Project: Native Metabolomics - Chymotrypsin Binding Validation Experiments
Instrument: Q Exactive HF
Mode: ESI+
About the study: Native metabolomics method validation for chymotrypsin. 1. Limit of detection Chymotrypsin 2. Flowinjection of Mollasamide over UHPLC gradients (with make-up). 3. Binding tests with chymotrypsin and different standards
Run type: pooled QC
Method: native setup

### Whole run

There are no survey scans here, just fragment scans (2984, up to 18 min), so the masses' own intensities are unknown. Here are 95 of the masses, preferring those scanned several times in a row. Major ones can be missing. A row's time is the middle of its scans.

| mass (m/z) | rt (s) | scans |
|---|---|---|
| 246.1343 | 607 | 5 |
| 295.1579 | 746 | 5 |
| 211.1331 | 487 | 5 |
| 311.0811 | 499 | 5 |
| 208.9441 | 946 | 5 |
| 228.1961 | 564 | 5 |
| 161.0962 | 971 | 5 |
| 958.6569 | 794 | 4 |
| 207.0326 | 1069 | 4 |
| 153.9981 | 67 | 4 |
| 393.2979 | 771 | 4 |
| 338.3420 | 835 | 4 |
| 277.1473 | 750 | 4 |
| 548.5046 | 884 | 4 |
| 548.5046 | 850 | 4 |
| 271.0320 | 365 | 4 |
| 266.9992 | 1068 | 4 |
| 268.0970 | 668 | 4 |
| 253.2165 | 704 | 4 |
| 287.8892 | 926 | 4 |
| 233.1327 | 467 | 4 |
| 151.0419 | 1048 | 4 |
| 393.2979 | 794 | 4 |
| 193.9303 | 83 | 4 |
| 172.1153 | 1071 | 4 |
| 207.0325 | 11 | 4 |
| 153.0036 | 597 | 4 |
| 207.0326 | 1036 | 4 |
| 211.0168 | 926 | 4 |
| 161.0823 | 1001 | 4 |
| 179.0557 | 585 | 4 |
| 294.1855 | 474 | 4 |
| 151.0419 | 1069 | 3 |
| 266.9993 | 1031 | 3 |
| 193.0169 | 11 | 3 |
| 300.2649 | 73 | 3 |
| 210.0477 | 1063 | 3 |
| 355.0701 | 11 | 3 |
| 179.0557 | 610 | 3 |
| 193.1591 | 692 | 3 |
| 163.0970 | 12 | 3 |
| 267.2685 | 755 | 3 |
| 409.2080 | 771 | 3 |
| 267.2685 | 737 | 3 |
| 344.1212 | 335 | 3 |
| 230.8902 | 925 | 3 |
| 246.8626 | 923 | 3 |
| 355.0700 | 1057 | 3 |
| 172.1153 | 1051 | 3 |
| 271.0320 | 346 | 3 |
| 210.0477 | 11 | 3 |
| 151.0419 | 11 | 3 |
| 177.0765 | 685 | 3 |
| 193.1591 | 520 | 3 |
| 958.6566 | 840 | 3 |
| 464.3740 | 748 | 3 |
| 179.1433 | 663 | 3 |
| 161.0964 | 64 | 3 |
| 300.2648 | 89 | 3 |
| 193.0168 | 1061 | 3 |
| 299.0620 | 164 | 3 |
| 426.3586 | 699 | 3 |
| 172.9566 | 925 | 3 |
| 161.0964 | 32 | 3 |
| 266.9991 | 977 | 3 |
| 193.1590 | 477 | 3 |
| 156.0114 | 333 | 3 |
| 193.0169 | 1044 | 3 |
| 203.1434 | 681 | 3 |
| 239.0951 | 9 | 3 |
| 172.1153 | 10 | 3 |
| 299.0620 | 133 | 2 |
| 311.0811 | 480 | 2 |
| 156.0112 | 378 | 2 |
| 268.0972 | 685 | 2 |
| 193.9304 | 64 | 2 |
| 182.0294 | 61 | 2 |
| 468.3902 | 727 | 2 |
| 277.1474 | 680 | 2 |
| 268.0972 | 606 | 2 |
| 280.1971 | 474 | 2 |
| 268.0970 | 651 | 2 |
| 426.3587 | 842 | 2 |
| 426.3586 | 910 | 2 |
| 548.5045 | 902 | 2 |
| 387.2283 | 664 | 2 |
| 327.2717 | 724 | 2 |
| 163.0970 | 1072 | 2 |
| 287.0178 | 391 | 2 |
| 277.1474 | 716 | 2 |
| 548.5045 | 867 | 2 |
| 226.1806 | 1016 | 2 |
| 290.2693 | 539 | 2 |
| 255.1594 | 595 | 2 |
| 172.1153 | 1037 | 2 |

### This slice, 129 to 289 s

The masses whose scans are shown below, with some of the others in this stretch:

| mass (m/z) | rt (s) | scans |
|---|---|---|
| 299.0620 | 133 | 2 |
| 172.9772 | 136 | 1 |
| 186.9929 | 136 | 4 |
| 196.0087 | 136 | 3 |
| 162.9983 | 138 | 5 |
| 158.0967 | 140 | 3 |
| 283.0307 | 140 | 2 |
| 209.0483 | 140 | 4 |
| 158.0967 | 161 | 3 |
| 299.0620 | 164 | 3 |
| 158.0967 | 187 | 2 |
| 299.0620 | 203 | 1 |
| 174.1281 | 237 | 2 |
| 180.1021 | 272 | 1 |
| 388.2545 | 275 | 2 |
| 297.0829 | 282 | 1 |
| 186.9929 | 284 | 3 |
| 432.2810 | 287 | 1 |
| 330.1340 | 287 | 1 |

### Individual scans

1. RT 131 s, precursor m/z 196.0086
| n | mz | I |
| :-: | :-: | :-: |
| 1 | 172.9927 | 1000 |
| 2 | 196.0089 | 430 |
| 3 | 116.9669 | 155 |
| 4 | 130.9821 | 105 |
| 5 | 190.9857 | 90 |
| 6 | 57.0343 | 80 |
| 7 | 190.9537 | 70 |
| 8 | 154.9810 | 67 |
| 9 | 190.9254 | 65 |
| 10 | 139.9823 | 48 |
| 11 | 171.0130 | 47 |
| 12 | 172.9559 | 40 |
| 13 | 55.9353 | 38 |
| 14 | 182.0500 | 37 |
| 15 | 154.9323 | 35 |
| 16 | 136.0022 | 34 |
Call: Reads as inorganic or metal-containing ion. Estimated probability 0.80.

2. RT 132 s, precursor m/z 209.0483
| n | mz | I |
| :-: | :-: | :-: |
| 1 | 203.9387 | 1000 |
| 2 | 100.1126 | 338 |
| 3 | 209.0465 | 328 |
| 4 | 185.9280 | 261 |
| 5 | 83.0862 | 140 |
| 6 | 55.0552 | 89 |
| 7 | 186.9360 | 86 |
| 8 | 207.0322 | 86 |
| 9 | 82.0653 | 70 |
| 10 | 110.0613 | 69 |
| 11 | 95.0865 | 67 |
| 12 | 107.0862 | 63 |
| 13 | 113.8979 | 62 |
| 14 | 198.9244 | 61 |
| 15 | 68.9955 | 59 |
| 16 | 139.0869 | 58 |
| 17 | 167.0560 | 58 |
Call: Reads as inorganic or metal-containing ion. This scan alone may not settle the call. Estimated probability 0.78.

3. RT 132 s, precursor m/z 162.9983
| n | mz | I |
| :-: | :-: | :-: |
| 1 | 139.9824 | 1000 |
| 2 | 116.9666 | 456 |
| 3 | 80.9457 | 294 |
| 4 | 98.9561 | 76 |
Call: Reads as inorganic or metal-containing ion. Estimated probability 0.80.

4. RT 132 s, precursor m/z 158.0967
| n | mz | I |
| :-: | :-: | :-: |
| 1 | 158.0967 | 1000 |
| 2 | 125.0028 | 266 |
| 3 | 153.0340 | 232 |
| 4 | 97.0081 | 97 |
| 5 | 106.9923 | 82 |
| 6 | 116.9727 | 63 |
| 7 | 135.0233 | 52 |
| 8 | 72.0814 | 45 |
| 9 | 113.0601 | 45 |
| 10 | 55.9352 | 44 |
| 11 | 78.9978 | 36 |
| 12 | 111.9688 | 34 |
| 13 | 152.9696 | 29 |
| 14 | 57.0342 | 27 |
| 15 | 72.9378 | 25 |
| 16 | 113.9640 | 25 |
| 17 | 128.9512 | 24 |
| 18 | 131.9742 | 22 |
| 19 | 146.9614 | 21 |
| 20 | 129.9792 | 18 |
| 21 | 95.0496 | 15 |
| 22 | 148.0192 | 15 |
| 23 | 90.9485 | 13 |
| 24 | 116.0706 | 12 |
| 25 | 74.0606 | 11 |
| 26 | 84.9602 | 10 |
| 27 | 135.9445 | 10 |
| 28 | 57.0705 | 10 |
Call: Formula: undetermined. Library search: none.

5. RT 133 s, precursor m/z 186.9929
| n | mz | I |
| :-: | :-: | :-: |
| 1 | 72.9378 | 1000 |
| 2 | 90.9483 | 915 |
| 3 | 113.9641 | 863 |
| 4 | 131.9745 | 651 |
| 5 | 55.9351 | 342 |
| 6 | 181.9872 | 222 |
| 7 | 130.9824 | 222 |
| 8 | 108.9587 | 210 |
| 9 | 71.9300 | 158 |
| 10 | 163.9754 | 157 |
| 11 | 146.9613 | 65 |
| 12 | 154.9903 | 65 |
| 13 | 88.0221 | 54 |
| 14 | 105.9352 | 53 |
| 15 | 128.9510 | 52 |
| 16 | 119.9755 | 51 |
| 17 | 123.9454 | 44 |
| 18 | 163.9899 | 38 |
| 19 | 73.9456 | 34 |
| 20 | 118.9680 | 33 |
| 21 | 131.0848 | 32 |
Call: Reads as inorganic or metal-containing ion. Estimated probability 0.80.

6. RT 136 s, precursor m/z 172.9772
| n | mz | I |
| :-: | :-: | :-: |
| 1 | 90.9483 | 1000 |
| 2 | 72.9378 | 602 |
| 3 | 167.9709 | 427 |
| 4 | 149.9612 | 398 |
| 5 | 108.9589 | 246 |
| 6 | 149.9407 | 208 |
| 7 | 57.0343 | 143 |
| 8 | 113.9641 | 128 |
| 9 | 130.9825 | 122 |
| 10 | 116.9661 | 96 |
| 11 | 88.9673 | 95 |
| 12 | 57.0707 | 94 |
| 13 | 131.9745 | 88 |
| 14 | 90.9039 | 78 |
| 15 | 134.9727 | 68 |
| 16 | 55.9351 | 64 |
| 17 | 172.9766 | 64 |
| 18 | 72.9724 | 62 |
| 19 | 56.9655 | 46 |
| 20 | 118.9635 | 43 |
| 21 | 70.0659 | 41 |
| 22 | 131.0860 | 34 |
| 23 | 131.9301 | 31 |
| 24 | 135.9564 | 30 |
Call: Reads as inorganic or metal-containing ion. Estimated probability 0.80.

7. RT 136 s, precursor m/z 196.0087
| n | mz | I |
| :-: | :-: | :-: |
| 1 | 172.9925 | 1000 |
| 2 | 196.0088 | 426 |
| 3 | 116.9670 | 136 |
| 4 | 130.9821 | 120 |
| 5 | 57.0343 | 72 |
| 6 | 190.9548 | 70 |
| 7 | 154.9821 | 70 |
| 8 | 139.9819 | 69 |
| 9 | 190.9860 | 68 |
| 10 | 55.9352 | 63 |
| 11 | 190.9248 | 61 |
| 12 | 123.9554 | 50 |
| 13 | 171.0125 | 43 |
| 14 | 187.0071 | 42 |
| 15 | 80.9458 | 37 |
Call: Reads as inorganic or metal-containing ion. Estimated probability 0.80.

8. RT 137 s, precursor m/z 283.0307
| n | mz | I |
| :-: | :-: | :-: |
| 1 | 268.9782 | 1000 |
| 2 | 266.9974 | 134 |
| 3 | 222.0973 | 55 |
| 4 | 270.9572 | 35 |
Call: Reads as inorganic or metal-containing ion. Estimated probability 0.80.

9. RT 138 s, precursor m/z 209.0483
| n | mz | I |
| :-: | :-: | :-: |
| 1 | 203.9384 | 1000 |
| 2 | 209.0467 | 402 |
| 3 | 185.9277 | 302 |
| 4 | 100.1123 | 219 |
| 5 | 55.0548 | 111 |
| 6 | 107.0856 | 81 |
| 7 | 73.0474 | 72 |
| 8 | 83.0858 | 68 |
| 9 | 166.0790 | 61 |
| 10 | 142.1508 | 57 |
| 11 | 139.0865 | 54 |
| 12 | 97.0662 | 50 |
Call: Reads as inorganic or metal-containing ion. This scan alone may not settle the call. Estimated probability 0.78.

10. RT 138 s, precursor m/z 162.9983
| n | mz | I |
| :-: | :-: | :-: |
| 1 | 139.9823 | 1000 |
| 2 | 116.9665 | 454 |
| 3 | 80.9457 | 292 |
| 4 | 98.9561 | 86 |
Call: Reads as inorganic or metal-containing ion. Estimated probability 0.80.

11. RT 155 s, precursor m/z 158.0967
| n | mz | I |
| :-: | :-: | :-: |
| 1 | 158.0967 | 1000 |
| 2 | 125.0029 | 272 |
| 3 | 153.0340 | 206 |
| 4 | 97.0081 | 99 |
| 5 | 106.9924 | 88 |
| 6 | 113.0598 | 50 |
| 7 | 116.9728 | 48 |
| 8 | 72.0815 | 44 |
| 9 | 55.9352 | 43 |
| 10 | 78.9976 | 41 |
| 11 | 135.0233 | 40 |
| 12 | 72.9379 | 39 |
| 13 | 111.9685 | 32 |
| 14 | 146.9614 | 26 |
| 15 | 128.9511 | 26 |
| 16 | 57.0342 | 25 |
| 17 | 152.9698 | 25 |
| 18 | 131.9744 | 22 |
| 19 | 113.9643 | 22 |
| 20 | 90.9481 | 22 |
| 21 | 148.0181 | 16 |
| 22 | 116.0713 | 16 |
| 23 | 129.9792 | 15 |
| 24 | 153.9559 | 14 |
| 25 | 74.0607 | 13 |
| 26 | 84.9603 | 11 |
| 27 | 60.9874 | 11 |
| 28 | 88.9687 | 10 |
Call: Formula: undetermined. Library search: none.

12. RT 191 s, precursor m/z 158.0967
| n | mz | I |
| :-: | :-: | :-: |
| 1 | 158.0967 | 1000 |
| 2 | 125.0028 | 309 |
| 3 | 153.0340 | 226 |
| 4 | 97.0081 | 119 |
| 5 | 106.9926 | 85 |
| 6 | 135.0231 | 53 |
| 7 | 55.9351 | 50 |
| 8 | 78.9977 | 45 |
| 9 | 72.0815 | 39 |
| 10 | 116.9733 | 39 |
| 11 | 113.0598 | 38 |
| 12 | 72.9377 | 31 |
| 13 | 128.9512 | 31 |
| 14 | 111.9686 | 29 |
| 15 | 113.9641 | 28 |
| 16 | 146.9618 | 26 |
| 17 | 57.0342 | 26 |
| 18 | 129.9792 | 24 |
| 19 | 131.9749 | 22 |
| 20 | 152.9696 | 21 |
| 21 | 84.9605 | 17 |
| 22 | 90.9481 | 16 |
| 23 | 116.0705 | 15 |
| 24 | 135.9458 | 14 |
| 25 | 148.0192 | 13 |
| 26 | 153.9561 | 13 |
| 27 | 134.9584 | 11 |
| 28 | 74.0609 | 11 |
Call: Formula: undetermined. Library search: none.

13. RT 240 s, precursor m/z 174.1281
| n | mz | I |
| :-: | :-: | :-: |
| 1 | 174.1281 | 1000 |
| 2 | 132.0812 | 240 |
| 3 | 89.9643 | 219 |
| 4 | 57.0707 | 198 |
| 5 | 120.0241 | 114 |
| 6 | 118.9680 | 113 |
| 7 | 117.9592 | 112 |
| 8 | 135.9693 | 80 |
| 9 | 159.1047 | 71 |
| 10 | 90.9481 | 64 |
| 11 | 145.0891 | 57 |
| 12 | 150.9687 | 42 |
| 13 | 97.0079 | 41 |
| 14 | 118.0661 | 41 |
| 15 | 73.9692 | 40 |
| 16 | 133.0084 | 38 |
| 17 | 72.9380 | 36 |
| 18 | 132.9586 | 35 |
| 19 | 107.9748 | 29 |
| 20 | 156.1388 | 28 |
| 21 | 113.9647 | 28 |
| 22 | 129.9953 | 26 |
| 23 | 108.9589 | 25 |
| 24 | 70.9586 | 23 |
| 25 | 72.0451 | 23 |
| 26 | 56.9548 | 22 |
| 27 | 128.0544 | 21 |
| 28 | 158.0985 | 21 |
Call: Likely 2,2,4-Trimethyl-1,2-dihydroquinoline, CC1=CC(C)(C)Nc2ccccc21 (C12H15N, [M+H]+).

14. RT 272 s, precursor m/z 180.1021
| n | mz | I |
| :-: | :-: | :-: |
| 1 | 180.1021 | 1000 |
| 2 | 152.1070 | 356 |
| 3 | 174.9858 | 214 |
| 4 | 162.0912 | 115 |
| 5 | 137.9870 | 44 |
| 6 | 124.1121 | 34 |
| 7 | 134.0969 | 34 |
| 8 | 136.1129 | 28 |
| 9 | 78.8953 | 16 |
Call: C10H14NO2+; most likely C10H13NO2 as [M+H]+. No structure assigned. Estimated probability 0.85.
Peaks:
m/z 124.1121 C8H14N+
m/z 134.0969 C9H12N+
m/z 136.1129 C9H14N+
m/z 152.1070 C9H14NO+
m/z 162.0912 C10H12NO+
m/z 180.1021 precursor

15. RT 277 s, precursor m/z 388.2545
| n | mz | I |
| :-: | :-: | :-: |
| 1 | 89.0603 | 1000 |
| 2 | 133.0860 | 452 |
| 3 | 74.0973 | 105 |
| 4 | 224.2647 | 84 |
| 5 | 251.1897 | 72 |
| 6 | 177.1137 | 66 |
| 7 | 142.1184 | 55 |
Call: Tentatively Octaethylene glycol, OCCOCCOCCOCCOCCOCCOCCOCCO (C16H34O9, [M+NH4]+). Estimated probability 0.60. Likely class: Organooxygen compounds.
Candidates for C16H34O9 [M+NH4]+, with the chance of each:
Octaethylene glycol, OCCOCCOCCOCCOCCOCCOCCOCCO, p=0.60
something else, p=0.40
Peaks:
m/z 89.0603 C4H9O2+
m/z 133.0860 C6H13O3+
m/z 177.1137 C8H17O4+

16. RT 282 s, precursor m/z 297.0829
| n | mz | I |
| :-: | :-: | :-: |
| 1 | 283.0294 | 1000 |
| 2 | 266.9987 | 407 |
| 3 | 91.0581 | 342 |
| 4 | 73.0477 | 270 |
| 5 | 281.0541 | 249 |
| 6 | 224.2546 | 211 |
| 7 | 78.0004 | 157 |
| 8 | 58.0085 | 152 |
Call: Reads as iron adduct ion (FeC10H25O4S+). Estimated probability 0.68.

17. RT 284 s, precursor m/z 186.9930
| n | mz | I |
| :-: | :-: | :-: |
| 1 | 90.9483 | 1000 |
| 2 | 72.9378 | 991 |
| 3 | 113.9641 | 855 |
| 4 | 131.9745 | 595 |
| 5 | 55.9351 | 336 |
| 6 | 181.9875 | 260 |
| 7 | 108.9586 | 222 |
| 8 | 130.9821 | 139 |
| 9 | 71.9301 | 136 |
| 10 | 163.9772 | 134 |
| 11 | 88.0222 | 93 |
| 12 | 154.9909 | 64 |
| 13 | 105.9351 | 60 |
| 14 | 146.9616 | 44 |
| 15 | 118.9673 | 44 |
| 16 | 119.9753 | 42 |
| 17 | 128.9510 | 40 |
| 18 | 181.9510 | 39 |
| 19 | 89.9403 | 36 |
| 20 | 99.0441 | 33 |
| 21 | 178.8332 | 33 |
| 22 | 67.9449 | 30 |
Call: Reads as inorganic or metal-containing ion. Estimated probability 0.80.

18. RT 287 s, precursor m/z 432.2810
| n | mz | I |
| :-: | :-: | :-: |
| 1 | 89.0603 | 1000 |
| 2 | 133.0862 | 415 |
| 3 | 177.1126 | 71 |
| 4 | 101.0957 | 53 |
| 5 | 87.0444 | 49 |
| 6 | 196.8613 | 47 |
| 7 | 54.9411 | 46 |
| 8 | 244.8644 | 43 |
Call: [M+NH4]+ of C18H38O10: Nonaethylene glycol, OCCOCCOCCOCCOCCOCCOCCOCCOCCO, or an isomer much like it. Estimated probability 0.92. Likely class: Organooxygen compounds.
Candidates for C18H38O10 [M+NH4]+, with the chance of each:
Nonaethylene glycol, OCCOCCOCCOCCOCCOCCOCCOCCOCCO, p=0.43
something else, p=0.57
Peaks:
m/z 87.0444 C4H7O2+
m/z 89.0603 C4H9O2+
m/z 101.0957 C6H13O+
m/z 133.0862 C6H13O3+
m/z 177.1126 C8H17O4+

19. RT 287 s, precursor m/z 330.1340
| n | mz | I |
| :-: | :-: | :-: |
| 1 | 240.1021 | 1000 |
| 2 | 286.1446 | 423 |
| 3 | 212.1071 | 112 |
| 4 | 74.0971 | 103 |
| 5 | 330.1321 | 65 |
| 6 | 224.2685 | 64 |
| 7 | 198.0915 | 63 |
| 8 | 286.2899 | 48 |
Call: C18H20NO5+; most likely C18H19NO5 as [M+H]+. No structure assigned. Estimated probability 0.71.
Peaks:
m/z 74.0971 C4H12N+
m/z 198.0915 C13H12NO+
m/z 212.1071 C14H14NO+
m/z 240.1021 C15H14NO2+
m/z 286.1446 C17H20NO3+
m/z 330.1321 precursor

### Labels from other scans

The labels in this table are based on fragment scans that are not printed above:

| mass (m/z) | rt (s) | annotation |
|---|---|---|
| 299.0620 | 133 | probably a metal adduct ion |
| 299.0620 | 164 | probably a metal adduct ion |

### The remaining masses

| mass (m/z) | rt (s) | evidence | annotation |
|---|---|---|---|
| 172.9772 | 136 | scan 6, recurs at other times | probably an inorganic or metal-containing ion (perhaps background, or a peak's tail) |
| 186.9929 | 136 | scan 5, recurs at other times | probably an inorganic or metal-containing ion (perhaps background, or a peak's tail) |
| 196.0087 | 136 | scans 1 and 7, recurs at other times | probably an inorganic or metal-containing ion (perhaps background, or a peak's tail) |
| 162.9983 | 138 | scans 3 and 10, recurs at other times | probably an inorganic or metal-containing ion (perhaps background, or a peak's tail) |
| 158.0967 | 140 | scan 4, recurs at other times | not assigned (perhaps background, or a peak's tail) |
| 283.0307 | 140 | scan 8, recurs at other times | probably an inorganic or metal-containing ion (perhaps background, or a peak's tail) |
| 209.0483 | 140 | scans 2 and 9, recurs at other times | probably an inorganic or metal-containing ion (perhaps background, or a peak's tail) |
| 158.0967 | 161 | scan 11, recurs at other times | not assigned (perhaps background, or a peak's tail) |
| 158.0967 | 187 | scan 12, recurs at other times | not assigned (perhaps background, or a peak's tail) |
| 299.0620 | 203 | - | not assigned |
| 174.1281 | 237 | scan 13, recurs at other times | likely 2,2,4-Trimethyl-1,2-dihydroquinoline, C12H15N [M+H]+, usually a lab contaminant (perhaps background, or a peak's tail) |
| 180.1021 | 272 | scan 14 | probably C10H13NO2 [M+H]+ |
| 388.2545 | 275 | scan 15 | tentatively Octaethylene glycol, C16H34O9 [M+NH4]+, usually a lab contaminant |
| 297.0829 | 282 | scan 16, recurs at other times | probably an iron adduct ion (perhaps background, or a peak's tail) |
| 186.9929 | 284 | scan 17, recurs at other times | probably an inorganic or metal-containing ion (perhaps background, or a peak's tail) |
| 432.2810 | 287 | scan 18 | Nonaethylene glycol or an isomer, C18H38O10 [M+NH4]+, usually a lab contaminant |
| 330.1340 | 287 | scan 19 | probably C18H19NO5 [M+H]+ |